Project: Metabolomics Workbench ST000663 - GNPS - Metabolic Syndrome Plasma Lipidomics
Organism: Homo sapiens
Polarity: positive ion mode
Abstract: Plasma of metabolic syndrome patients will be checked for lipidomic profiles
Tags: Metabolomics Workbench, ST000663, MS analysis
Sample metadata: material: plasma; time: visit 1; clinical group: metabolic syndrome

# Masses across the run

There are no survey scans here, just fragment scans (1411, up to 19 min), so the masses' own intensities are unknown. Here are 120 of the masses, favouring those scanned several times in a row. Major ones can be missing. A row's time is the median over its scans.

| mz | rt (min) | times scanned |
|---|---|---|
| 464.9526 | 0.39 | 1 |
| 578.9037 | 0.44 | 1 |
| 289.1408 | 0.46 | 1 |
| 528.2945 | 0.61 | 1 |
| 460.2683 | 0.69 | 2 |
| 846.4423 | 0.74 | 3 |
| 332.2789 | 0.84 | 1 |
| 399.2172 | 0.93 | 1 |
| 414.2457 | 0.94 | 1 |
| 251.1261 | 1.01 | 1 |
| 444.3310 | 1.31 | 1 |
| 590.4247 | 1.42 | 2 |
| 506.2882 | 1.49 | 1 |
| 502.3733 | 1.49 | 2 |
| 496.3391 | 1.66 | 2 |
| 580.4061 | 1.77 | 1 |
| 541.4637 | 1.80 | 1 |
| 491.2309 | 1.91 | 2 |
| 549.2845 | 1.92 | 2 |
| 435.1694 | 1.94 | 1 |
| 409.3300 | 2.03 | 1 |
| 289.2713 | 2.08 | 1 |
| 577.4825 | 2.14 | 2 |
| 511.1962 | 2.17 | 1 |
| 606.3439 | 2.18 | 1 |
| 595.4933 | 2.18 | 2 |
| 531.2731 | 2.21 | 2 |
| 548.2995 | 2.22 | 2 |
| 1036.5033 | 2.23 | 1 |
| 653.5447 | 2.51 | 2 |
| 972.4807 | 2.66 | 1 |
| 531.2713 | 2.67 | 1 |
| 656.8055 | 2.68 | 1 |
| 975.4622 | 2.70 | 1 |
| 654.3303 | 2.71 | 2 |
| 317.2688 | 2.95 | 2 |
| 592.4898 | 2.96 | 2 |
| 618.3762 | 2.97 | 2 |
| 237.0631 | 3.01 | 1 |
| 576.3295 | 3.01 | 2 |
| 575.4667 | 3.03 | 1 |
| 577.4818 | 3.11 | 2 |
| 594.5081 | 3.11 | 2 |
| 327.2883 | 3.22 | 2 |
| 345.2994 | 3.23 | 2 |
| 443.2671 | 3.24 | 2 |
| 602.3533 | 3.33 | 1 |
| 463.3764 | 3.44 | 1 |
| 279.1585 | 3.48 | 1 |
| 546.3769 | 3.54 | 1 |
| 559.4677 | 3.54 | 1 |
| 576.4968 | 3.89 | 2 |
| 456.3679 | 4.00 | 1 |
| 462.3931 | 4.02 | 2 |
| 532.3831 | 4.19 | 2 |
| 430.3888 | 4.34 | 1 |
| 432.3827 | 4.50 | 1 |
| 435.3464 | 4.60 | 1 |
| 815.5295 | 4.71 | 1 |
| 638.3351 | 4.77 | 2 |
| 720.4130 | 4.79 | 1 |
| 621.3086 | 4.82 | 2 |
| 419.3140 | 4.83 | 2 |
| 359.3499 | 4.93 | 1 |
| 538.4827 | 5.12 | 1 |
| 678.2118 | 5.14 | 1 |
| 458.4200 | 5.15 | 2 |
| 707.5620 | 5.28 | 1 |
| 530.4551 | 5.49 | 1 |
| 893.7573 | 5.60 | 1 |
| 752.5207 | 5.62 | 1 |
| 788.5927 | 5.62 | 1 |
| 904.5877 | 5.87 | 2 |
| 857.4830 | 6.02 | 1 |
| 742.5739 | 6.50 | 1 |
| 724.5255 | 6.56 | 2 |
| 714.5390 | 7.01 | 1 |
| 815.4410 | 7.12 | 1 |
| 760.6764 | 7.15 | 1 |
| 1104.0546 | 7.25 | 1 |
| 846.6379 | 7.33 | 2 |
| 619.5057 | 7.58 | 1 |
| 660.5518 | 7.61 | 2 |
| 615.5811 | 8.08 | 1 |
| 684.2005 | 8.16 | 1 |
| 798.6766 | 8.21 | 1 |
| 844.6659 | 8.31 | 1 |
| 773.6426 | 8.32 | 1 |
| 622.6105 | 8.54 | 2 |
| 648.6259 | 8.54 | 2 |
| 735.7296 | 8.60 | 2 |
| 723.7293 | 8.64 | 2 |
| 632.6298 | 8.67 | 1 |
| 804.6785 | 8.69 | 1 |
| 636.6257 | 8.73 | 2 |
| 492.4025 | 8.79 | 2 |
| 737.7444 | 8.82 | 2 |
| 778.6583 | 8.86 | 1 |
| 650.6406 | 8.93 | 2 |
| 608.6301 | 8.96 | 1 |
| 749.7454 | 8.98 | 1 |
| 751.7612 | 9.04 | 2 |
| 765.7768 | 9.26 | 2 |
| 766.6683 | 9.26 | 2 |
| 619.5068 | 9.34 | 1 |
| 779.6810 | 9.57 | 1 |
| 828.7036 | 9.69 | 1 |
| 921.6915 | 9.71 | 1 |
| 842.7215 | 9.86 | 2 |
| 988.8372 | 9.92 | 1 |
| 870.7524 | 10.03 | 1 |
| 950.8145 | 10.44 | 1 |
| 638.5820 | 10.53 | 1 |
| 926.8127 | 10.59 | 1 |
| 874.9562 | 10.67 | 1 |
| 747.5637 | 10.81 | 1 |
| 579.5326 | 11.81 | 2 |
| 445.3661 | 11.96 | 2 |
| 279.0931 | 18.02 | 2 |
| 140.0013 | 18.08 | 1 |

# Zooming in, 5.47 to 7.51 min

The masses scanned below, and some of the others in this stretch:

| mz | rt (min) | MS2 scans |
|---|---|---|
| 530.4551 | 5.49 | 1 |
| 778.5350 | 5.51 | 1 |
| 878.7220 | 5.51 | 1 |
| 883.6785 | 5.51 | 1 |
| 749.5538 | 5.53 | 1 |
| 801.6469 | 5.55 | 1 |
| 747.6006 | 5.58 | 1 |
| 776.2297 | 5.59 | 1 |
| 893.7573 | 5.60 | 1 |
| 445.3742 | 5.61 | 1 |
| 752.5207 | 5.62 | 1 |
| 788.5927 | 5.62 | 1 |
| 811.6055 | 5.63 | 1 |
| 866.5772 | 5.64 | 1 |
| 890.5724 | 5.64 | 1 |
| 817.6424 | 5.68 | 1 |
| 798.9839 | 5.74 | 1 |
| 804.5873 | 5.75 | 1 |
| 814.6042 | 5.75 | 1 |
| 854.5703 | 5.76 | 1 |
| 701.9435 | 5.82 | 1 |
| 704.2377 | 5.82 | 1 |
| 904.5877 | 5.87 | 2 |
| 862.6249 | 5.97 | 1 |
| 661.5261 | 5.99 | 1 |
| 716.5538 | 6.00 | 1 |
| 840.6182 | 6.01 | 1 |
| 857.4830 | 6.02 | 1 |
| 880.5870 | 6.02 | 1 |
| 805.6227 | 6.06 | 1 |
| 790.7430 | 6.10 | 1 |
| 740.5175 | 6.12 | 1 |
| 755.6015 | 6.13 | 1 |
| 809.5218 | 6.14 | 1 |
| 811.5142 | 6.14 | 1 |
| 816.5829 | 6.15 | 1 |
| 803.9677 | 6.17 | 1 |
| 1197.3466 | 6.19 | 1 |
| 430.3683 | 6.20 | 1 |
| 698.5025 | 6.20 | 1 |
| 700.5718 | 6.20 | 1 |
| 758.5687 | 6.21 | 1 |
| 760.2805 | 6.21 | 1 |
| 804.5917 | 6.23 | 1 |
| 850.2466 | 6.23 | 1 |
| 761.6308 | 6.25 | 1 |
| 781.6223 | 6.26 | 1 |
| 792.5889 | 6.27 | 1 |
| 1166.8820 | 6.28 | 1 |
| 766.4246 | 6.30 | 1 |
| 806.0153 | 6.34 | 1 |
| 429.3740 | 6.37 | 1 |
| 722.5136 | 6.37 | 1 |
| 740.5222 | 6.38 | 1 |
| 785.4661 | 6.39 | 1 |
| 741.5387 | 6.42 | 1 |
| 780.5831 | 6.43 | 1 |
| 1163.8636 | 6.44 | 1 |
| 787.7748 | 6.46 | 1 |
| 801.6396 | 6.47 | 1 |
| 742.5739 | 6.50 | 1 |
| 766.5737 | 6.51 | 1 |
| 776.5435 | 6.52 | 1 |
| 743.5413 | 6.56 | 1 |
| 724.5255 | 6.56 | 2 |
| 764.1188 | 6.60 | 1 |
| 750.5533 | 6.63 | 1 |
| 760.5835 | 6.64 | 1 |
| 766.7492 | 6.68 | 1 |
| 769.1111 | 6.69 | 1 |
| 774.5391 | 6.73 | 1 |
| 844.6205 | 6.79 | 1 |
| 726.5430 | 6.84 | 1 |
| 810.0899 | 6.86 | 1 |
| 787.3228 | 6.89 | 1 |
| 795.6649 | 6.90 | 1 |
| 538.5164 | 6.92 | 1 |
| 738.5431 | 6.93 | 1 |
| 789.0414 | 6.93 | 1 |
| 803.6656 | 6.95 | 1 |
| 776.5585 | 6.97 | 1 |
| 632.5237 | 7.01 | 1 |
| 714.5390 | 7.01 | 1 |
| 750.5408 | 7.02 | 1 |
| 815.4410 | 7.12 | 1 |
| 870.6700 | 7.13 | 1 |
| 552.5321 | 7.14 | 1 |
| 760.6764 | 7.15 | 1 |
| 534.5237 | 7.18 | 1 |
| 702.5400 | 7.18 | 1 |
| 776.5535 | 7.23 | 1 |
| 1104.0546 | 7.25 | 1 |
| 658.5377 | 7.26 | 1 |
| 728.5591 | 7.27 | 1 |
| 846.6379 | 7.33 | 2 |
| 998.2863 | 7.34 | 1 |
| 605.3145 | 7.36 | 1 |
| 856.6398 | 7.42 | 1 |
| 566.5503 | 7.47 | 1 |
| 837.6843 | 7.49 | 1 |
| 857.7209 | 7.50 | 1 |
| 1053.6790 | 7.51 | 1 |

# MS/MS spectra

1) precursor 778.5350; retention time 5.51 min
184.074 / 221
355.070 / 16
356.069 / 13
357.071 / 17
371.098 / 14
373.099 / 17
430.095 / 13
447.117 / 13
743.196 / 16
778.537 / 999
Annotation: Lipid: PC 36:6 (C44H76NO8P, [M+H]+).
Annotated peaks: 184.074: C5H15NO4P+; 778.537: C44H77NO8P+ precursor

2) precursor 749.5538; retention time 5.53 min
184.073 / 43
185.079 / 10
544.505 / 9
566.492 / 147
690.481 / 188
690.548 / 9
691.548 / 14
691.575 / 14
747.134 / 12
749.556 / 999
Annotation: Likely formula C41H79N2O6P ([M+Na]+, ion C41H79N2NaO6P+). Class: Sphingolipids.
Annotated peaks: 690.481: C38H70NNaO6P+; 691.548: C39H77N2NaO4P+; 749.556: C41H79N2NaO6P+ precursor

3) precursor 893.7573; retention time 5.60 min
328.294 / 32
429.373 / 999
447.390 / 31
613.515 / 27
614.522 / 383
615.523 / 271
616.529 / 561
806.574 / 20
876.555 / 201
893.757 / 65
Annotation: Ion formula probably C58H101O6+. Another ion of the same compound would help confirm this.

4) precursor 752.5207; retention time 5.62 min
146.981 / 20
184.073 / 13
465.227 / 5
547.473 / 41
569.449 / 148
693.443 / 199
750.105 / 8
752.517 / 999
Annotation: Likely formula C40H76NO8P ([M+Na]+, ion C40H76NNaO8P+). Class: Glycerophospholipids.
Annotated peaks: 146.981: C2H5NaO4P+; 693.443: C37H67NaO8P+; 752.517: C40H76NNaO8P+ precursor

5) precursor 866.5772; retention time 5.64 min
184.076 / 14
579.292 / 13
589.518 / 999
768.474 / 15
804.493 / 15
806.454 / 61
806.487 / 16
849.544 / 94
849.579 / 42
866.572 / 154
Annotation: PI 35:2, C44H81O13P, [M+NH4]+; phosphatidylinositol by its class-specific fragments.
Annotated peaks: 589.518: C38H69O4+; 849.544: C44H82O13P+; 866.572: C44H85NO13P+ precursor

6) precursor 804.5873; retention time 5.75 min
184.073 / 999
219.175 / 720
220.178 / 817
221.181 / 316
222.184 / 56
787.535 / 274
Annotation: The ion is best explained as C47H83NO7P+.
Annotated peaks: 184.073: C5H15NO4P+; 219.175: C15H23O+

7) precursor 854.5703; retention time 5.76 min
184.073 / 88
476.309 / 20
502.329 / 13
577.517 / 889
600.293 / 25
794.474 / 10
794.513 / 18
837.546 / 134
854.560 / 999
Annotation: PI 34:1, C43H81O13P, [M+NH4]+; phosphatidylinositol by its class-specific fragments. Only the total of carbons and double bonds is known.
Annotated peaks: 577.517: C37H69O4+; 837.546: C43H82O13P+

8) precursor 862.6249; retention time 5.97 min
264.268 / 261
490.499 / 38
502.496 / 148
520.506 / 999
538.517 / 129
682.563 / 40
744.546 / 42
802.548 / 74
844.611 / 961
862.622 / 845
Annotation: Lipid Hex2Cer 18:1;O2/16:0 (C46H87NO13, [M+H]+), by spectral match. Double-bond positions are not determined. Belongs to dihexosylceramide.
Annotated peaks: 264.268: C18H34N+; 490.499: C33H64NO+; 502.496: C34H64NO+; 682.563: C40H76NO7+; 862.622: C46H88NO13+ precursor

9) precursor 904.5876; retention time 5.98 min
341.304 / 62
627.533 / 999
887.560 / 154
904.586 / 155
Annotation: Likely formula C47H83O13P ([M+NH4]+, ion C47H87NO13P+). Class: Glycerophospholipids.
Annotated peaks: 341.304: C21H41O3+; 627.533: C41H71O4+; 887.560: C47H84O13P+; 904.586: C47H87NO13P+ precursor

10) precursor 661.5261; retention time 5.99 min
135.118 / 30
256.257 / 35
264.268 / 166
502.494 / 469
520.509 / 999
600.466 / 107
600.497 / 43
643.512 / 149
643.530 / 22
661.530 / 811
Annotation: [M+H]+ of PE-Cer 34:1;O2, C36H73N2O6P.
Annotated peaks: 264.268: C18H34N+; 520.509: C34H66NO2+; 661.530: C36H74N2O6P+ precursor

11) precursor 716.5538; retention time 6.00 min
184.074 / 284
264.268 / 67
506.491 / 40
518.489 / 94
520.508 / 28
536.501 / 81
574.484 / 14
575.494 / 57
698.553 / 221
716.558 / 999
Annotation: Level 3: PC O-32:2 | C40H78NO7P | [M+H]+. Only the total of carbons and double bonds is known.
Annotated peaks: 184.074: C5H15NO4P+; 264.268: C18H34N+; 506.491: C33H64NO2+; 520.508: C34H66NO2+; 536.501: C34H66NO3+; 698.553: C40H77NO6P+; 716.558: C40H79NO7P+ precursor

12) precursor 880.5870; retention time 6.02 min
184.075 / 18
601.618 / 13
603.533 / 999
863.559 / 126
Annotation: Likely formula C45H83O13P ([M+NH4]+, ion C45H87NO13P+). Class: Glycerophospholipids.
Annotated peaks: 603.533: C39H71O4+

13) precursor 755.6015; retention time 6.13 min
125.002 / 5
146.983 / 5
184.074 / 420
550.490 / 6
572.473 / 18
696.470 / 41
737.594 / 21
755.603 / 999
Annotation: sphingomyelin; SM 38:3;O2; C43H83N2O6P; [M+H]+.
Annotated peaks: 184.074: C5H15NO4P+; 737.594: C43H82N2O5P+; 755.603: C43H84N2O6P+ precursor

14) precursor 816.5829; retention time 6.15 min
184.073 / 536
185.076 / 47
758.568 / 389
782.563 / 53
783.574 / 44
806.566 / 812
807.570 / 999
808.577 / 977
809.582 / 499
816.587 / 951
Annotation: [M+H]+ of PC O-40:8, C48H82NO7P (rule-based lipid annotation).
Annotated peaks: 184.073: C5H15NO4P+; 816.587: C48H83NO7P+ precursor

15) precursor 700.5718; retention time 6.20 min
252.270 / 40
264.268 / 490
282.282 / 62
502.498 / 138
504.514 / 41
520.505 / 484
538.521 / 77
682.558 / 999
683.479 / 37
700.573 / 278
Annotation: Fragments are those of a hexosylceramide. Mass fits HexCer 18:1;O2/16:0, C40H77NO8, as [M+H]+.
Annotated peaks: 252.270: C17H34N+; 264.268: C18H34N+; 502.498: C34H64NO+; 504.514: C34H66NO+; 538.521: C34H68NO3+; 682.558: C40H76NO7+; 700.573: C40H78NO8+ precursor

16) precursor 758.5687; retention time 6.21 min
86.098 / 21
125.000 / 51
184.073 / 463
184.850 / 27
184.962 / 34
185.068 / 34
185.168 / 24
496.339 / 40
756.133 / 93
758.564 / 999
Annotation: Fragments are those of a phosphatidylcholine. Mass fits PC 34:2, C42H80NO8P, as [M+H]+.
Annotated peaks: 125.000: C2H6O4P+; 184.073: C5H15NO4P+; 496.339: C24H51NO7P+; 758.564: C42H81NO8P+ precursor

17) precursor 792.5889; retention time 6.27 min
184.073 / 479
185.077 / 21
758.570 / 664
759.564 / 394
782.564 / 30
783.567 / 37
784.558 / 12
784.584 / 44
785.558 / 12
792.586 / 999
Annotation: [M+H]+ of PC O-38:6, C46H82NO7P (rule-based lipid annotation).
Annotated peaks: 184.073: C5H15NO4P+; 792.586: C46H83NO7P+ precursor

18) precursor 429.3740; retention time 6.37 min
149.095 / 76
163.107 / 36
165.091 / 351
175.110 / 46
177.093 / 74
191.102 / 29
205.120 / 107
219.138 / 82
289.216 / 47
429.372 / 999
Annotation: Ion formula probably C29H49O2+. This scan alone may not settle the call.
Annotated peaks: 165.091: C10H13O2+; 219.138: C14H19O2+; 289.216: C19H29O2+; 429.372: C29H49O2+ precursor

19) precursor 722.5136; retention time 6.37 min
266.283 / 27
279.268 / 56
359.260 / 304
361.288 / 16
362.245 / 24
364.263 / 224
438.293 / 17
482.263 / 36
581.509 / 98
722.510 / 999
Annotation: Composition C41H73NO7P+; not identified further. Class: Glycerophospholipids.
Annotated peaks: 266.283: C18H36N+; 279.268: C19H35O+; 359.260: C23H35O3+; 362.245: C18H37NO4P+; 581.509: C36H70O3P+; 722.510: C41H73NO7P+ precursor

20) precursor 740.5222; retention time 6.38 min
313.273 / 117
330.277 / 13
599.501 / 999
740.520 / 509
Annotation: Composition C41H75NO8P+; not identified further. Class: Glycerophospholipids.
Annotated peaks: 313.273: C19H37O3+; 599.501: C39H67O4+; 740.520: C41H75NO8P+ precursor

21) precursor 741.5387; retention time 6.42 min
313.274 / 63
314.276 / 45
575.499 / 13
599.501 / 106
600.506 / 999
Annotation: Candidate ion formulas, none certain: C42H78O8P+, score 0.19.

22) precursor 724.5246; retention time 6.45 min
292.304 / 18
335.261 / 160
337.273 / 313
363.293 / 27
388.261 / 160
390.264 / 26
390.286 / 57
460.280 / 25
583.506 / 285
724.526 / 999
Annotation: Likely formula C41H74NO7P ([M+H]+, ion C41H75NO7P+). Class: Glycerophospholipids. This scan alone may not settle the call.
Annotated peaks: 335.261: C21H35O3+; 337.273: C21H37O3+; 388.261: C20H39NO4P+; 460.280: C23H43NO6P+; 583.506: C39H67O3+; 724.526: C41H75NO7P+ precursor

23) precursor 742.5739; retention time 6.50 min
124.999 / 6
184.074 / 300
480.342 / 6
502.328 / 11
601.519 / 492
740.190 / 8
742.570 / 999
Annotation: ether phosphatidylcholine; PC O-34:3; C42H80NO7P; [M+H]+.
Annotated peaks: 184.074: C5H15NO4P+; 601.519: C39H69O4+; 742.570: C42H81NO7P+ precursor

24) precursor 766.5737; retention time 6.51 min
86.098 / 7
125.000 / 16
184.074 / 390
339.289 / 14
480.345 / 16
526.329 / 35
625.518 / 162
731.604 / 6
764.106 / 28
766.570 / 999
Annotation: Lipid: PC O-36:5 (C44H80NO7P, [M+H]+). Sum composition; the individual chains are not resolved.
Annotated peaks: 184.074: C5H15NO4P+; 480.345: C24H51NO6P+; 526.329: C28H49NO6P+; 766.570: C44H81NO7P+ precursor

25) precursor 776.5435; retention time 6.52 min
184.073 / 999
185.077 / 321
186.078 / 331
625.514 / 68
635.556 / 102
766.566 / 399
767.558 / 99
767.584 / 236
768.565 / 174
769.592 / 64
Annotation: Ion formula probably C41H79NO10P+.

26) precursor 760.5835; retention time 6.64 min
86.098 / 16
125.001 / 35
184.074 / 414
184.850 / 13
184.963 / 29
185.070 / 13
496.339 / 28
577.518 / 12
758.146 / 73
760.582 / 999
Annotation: phosphatidylcholine; PC 34:1; C42H82NO8P; [M+H]+. Only the total of carbons and double bonds is known.
Annotated peaks: 125.001: C2H6O4P+; 184.074: C5H15NO4P+; 496.339: C24H51NO7P+; 760.582: C42H83NO8P+ precursor

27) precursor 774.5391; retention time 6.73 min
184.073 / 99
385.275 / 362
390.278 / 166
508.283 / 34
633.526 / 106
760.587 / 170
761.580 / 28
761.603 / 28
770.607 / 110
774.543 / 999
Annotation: Composition C45H77NO7P+; not identified further. Class: Glycerophospholipids.
Annotated peaks: 184.073: C5H15NO4P+; 508.283: C27H43NO6P+; 633.526: C43H69O3+; 774.543: C45H77NO7P+ precursor

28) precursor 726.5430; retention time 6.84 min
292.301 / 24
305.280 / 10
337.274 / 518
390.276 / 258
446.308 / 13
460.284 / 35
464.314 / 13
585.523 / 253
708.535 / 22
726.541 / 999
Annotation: [M+H]+ of PE O-36:4, C41H76NO7P.
Annotated peaks: 292.301: C20H38N+; 337.274: C21H37O3+; 390.276: C20H41NO4P+; 460.284: C23H43NO6P+; 585.523: C39H69O3+; 708.535: C41H75NO6P+; 726.541: C41H77NO7P+ precursor

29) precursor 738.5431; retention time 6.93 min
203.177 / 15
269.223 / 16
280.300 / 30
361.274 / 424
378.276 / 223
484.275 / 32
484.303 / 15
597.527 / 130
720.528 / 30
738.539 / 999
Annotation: Likely formula C42H76NO7P ([M+H]+, ion C42H77NO7P+). Class: Glycerophospholipids.
Annotated peaks: 280.300: C19H38N+; 361.274: C23H37O3+; 378.276: C19H41NO4P+; 597.527: C40H69O3+; 738.539: C42H77NO7P+ precursor

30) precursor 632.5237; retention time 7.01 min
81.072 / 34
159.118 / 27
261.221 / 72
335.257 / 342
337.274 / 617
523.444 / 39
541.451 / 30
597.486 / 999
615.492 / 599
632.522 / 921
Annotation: DG 18:2_18:3, C39H66O5, [M+NH4]+; diacylglycerol by its class-specific fragments.
Annotated peaks: 261.221: C18H29O+; 335.257: C21H35O3+; 337.274: C21H37O3+; 597.486: C39H65O4+; 632.522: C39H70NO5+ precursor

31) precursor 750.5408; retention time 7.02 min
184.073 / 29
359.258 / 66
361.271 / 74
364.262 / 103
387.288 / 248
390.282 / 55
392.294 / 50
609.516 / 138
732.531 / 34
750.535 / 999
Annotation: The ion is best explained as C43H77NO7P+.
Annotated peaks: 184.073: C5H15NO4P+; 359.258: C23H35O3+; 387.288: C25H39O3+; 390.282: C27H36NO+; 732.531: C43H75NO6P+

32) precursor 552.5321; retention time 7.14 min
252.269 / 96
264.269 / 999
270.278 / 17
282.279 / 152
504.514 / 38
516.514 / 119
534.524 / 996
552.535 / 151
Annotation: Fragments are those of a ceramide. Mass fits Cer 18:1;O2/17:0, C35H69NO3, as [M+H]+.
Annotated peaks: 252.269: C17H34N+; 264.269: C18H34N+; 282.279: C18H36NO+; 516.514: C35H66NO+; 534.524: C35H68NO2+; 552.535: C35H70NO3+ precursor

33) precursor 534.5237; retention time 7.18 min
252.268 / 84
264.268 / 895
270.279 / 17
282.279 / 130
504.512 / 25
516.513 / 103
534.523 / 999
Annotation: Comes out with scan 32, and the two masses fit one molecule, C35H69NO3, as [M+H]+ there and [M+H-H2O]+ here. That would make the ion C35H68NO2+.
Annotated peaks: 252.268: C17H34N+; 264.268: C18H34N+; 282.279: C18H36NO+; 516.513: C35H66NO+; 534.523: C35H68NO2+ precursor

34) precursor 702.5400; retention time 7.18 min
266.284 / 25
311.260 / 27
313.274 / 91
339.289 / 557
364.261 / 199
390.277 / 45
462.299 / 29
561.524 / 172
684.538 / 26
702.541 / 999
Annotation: Likely formula C39H76NO7P ([M+H]+, ion C39H77NO7P+). Class: Glycerophospholipids.
Annotated peaks: 266.284: C18H36N+; 311.260: C19H35O3+; 313.274: C19H37O3+; 339.289: C21H39O3+; 364.261: C18H39NO4P+; 390.277: C20H41NO4P+; 462.299: C23H45NO6P+; 561.524: C37H69O3+; 684.538: C39H75NO6P+; 702.541: C39H77NO7P+ precursor

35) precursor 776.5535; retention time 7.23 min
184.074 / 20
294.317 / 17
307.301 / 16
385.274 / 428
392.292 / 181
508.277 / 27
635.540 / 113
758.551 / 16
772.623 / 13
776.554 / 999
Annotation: A weak lead: PE O-40:7, C45H78NO7P, [M+H]+.
Annotated peaks: 184.074: C5H15NO4P+; 294.317: C20H40N+; 392.292: C20H43NO4P+; 635.540: C43H71O3+; 776.554: C45H79NO7P+ precursor

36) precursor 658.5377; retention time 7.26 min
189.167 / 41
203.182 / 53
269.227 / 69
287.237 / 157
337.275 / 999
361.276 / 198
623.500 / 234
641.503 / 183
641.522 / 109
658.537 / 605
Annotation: diacylglycerol; DG 18:2_20:4; C41H68O5; [M+NH4]+.
Annotated peaks: 269.227: C20H29+; 287.237: C20H31O+; 337.275: C21H37O3+; 361.276: C23H37O3+; 623.500: C41H67O4+; 658.537: C41H72NO5+ precursor

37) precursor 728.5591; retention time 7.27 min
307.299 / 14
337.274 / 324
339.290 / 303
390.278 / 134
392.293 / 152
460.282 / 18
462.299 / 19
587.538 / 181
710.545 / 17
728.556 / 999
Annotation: [M+H]+ of PE O-36:3, C41H78NO7P.
Annotated peaks: 307.299: C21H39O+; 337.274: C21H37O3+; 339.290: C21H39O3+; 460.282: C23H43NO6P+; 462.299: C23H45NO6P+; 587.538: C39H71O3+; 710.545: C41H77NO6P+; 728.556: C41H79NO7P+ precursor

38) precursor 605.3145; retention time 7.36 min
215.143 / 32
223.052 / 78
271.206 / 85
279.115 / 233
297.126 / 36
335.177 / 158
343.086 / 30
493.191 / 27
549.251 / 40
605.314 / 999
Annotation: C33H50O6P2, [M+H]+: Bis (2,4-di-tert-butylphenyl) pentaerythritol diphosphite or an isomer (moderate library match). CC(C)(C)c1ccc(OP2OCC3(CO2)COP(Oc2ccc(C(C)(C)C)cc2C(C)(C)C)OC3)c(C(C)(C)C)c1.
Annotated peaks: 215.143: C15H19O+; 223.052: C11H12O3P+; 271.206: C19H27O+; 279.115: C15H20O3P+; 605.314: C33H51O6P2+ precursor

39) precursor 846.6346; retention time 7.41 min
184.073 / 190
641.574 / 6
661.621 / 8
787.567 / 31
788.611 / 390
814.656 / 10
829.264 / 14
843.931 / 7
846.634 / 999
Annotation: Likely formula C50H88NO7P ([M+H]+, ion C50H89NO7P+).
Annotated peaks: 184.073: C5H15NO4P+; 787.567: C47H80O7P+; 788.611: C48H85O6P+•; 846.634: C50H89NO7P+ precursor

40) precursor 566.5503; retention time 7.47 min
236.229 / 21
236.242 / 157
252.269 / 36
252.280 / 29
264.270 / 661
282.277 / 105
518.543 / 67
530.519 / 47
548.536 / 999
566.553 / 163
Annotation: ceramide; Cer 18:1;O2/18:0; C36H71NO3; [M+H]+. Double-bond positions are not determined.
Annotated peaks: 264.270: C18H34N+; 566.553: C36H72NO3+ precursor

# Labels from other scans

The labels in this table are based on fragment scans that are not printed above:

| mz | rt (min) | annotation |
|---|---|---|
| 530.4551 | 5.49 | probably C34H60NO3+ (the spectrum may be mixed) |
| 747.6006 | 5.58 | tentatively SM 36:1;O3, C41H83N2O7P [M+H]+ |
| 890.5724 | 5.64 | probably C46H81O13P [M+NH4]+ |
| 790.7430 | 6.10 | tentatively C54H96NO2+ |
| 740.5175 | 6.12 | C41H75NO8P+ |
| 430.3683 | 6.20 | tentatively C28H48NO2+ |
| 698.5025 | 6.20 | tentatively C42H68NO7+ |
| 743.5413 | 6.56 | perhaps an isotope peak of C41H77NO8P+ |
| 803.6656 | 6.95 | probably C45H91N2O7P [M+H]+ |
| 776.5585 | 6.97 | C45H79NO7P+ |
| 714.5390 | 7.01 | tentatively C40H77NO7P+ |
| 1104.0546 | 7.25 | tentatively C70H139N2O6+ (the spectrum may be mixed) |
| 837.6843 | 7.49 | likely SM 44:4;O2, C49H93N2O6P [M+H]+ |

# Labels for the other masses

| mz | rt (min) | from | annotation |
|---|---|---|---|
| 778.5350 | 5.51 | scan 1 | PC 36:6, C44H76NO8P [M+H]+ |
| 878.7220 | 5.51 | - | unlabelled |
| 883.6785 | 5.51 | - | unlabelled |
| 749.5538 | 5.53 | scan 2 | probably C41H79N2O6P [M+Na]+ |
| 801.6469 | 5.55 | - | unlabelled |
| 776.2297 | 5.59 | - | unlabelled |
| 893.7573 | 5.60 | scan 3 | tentatively C58H101O6+ |
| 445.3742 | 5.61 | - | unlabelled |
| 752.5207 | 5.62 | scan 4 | probably C40H76NO8P [M+Na]+ |
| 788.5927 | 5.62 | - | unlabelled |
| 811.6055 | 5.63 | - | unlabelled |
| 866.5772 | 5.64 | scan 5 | PI 35:2, C44H81O13P [M+NH4]+ |
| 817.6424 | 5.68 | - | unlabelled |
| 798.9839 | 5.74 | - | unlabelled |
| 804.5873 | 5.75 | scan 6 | C47H83NO7P+ |
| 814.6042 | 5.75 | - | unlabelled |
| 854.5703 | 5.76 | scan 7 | PI 34:1, C43H81O13P [M+NH4]+ |
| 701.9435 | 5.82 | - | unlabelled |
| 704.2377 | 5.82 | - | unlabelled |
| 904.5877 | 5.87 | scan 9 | probably C47H83O13P [M+NH4]+ |
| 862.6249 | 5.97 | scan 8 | putatively Hex2Cer 18:1;O2/16:0, C46H87NO13 [M+H]+ |
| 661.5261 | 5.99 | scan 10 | PE-Cer 34:1;O2, C36H73N2O6P [M+H]+ |
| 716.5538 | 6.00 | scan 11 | PC O-32:2, C40H78NO7P [M+H]+ |
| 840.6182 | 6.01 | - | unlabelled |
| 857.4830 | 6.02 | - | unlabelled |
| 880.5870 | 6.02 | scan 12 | probably C45H83O13P [M+NH4]+ |
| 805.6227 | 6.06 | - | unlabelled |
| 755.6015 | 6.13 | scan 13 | SM 38:3;O2, C43H83N2O6P [M+H]+ |
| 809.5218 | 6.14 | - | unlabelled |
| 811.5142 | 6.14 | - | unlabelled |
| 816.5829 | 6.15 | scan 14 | PC O-40:8, C48H82NO7P [M+H]+ |
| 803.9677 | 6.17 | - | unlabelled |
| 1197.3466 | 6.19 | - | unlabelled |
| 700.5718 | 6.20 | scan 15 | HexCer 18:1;O2/16:0, C40H77NO8 [M+H]+ |
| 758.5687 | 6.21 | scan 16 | PC 34:2, C42H80NO8P [M+H]+ |
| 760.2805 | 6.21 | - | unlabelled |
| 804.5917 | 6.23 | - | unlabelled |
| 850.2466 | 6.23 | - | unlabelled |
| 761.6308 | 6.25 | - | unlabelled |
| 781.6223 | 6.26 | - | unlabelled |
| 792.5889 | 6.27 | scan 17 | PC O-38:6, C46H82NO7P [M+H]+ |
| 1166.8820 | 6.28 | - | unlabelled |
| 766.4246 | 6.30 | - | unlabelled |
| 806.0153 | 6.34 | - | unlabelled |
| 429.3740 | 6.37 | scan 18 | tentatively C29H49O2+ |
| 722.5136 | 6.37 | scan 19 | C41H73NO7P+ |
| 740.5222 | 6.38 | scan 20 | C41H75NO8P+ |
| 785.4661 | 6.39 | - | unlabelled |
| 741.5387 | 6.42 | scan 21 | unlabelled |
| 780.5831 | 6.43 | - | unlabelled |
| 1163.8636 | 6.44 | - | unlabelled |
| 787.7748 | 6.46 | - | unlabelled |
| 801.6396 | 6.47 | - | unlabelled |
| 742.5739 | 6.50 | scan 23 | PC O-34:3, C42H80NO7P [M+H]+ |
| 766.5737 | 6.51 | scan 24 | PC O-36:5, C44H80NO7P [M+H]+ |
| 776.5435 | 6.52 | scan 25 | tentatively C41H79NO10P+ |
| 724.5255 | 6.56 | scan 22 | probably C41H74NO7P [M+H]+ |
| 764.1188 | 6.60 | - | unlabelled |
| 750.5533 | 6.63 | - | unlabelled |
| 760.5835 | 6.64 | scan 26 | PC 34:1, C42H82NO8P [M+H]+ |
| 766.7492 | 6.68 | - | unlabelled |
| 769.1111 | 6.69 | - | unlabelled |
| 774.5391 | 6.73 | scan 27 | C45H77NO7P+ |
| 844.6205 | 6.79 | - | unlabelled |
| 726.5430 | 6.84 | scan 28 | PE O-36:4, C41H76NO7P [M+H]+ |
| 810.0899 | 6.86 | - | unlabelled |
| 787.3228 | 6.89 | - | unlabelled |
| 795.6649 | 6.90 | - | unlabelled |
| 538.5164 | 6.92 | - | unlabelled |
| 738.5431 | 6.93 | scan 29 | probably C42H76NO7P [M+H]+ |
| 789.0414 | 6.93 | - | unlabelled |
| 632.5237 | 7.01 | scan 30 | DG 18:2_18:3, C39H66O5 [M+NH4]+ |
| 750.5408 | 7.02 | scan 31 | C43H77NO7P+ |
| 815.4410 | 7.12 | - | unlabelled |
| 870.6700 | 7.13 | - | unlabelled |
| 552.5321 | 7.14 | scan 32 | Cer 18:1;O2/17:0, C35H69NO3 [M+H]+ |
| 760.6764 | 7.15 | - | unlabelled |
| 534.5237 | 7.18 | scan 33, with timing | probably [M+H-H2O]+ of the molecule that gives 552.5321 (Cer 18:1;O2/17:0) |
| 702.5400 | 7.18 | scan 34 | probably C39H76NO7P [M+H]+ |
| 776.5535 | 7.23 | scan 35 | tentatively PE O-40:7, C45H78NO7P [M+H]+ |
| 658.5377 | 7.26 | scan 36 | DG 18:2_20:4, C41H68O5 [M+NH4]+ |
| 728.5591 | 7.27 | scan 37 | PE O-36:3, C41H78NO7P [M+H]+ |
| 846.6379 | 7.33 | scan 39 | probably C50H88NO7P [M+H]+ |
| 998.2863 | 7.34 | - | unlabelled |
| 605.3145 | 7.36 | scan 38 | tentatively Bis (2,4-di-tert-butylphenyl) pentaerythritol diphosphite or an isomer, C33H50O6P2 [M+H]+, usually a lab contaminant |
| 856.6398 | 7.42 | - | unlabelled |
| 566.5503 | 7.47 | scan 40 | Cer 18:1;O2/18:0, C36H71NO3 [M+H]+ |
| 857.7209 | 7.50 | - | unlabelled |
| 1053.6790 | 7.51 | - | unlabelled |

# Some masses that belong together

- At 7.14 min, 2 masses probably come from one molecule, Cer 18:1;O2/17:0 (C35H69NO3): 552.5321 [M+H]+ and 534.5237 [M+H-H2O]+.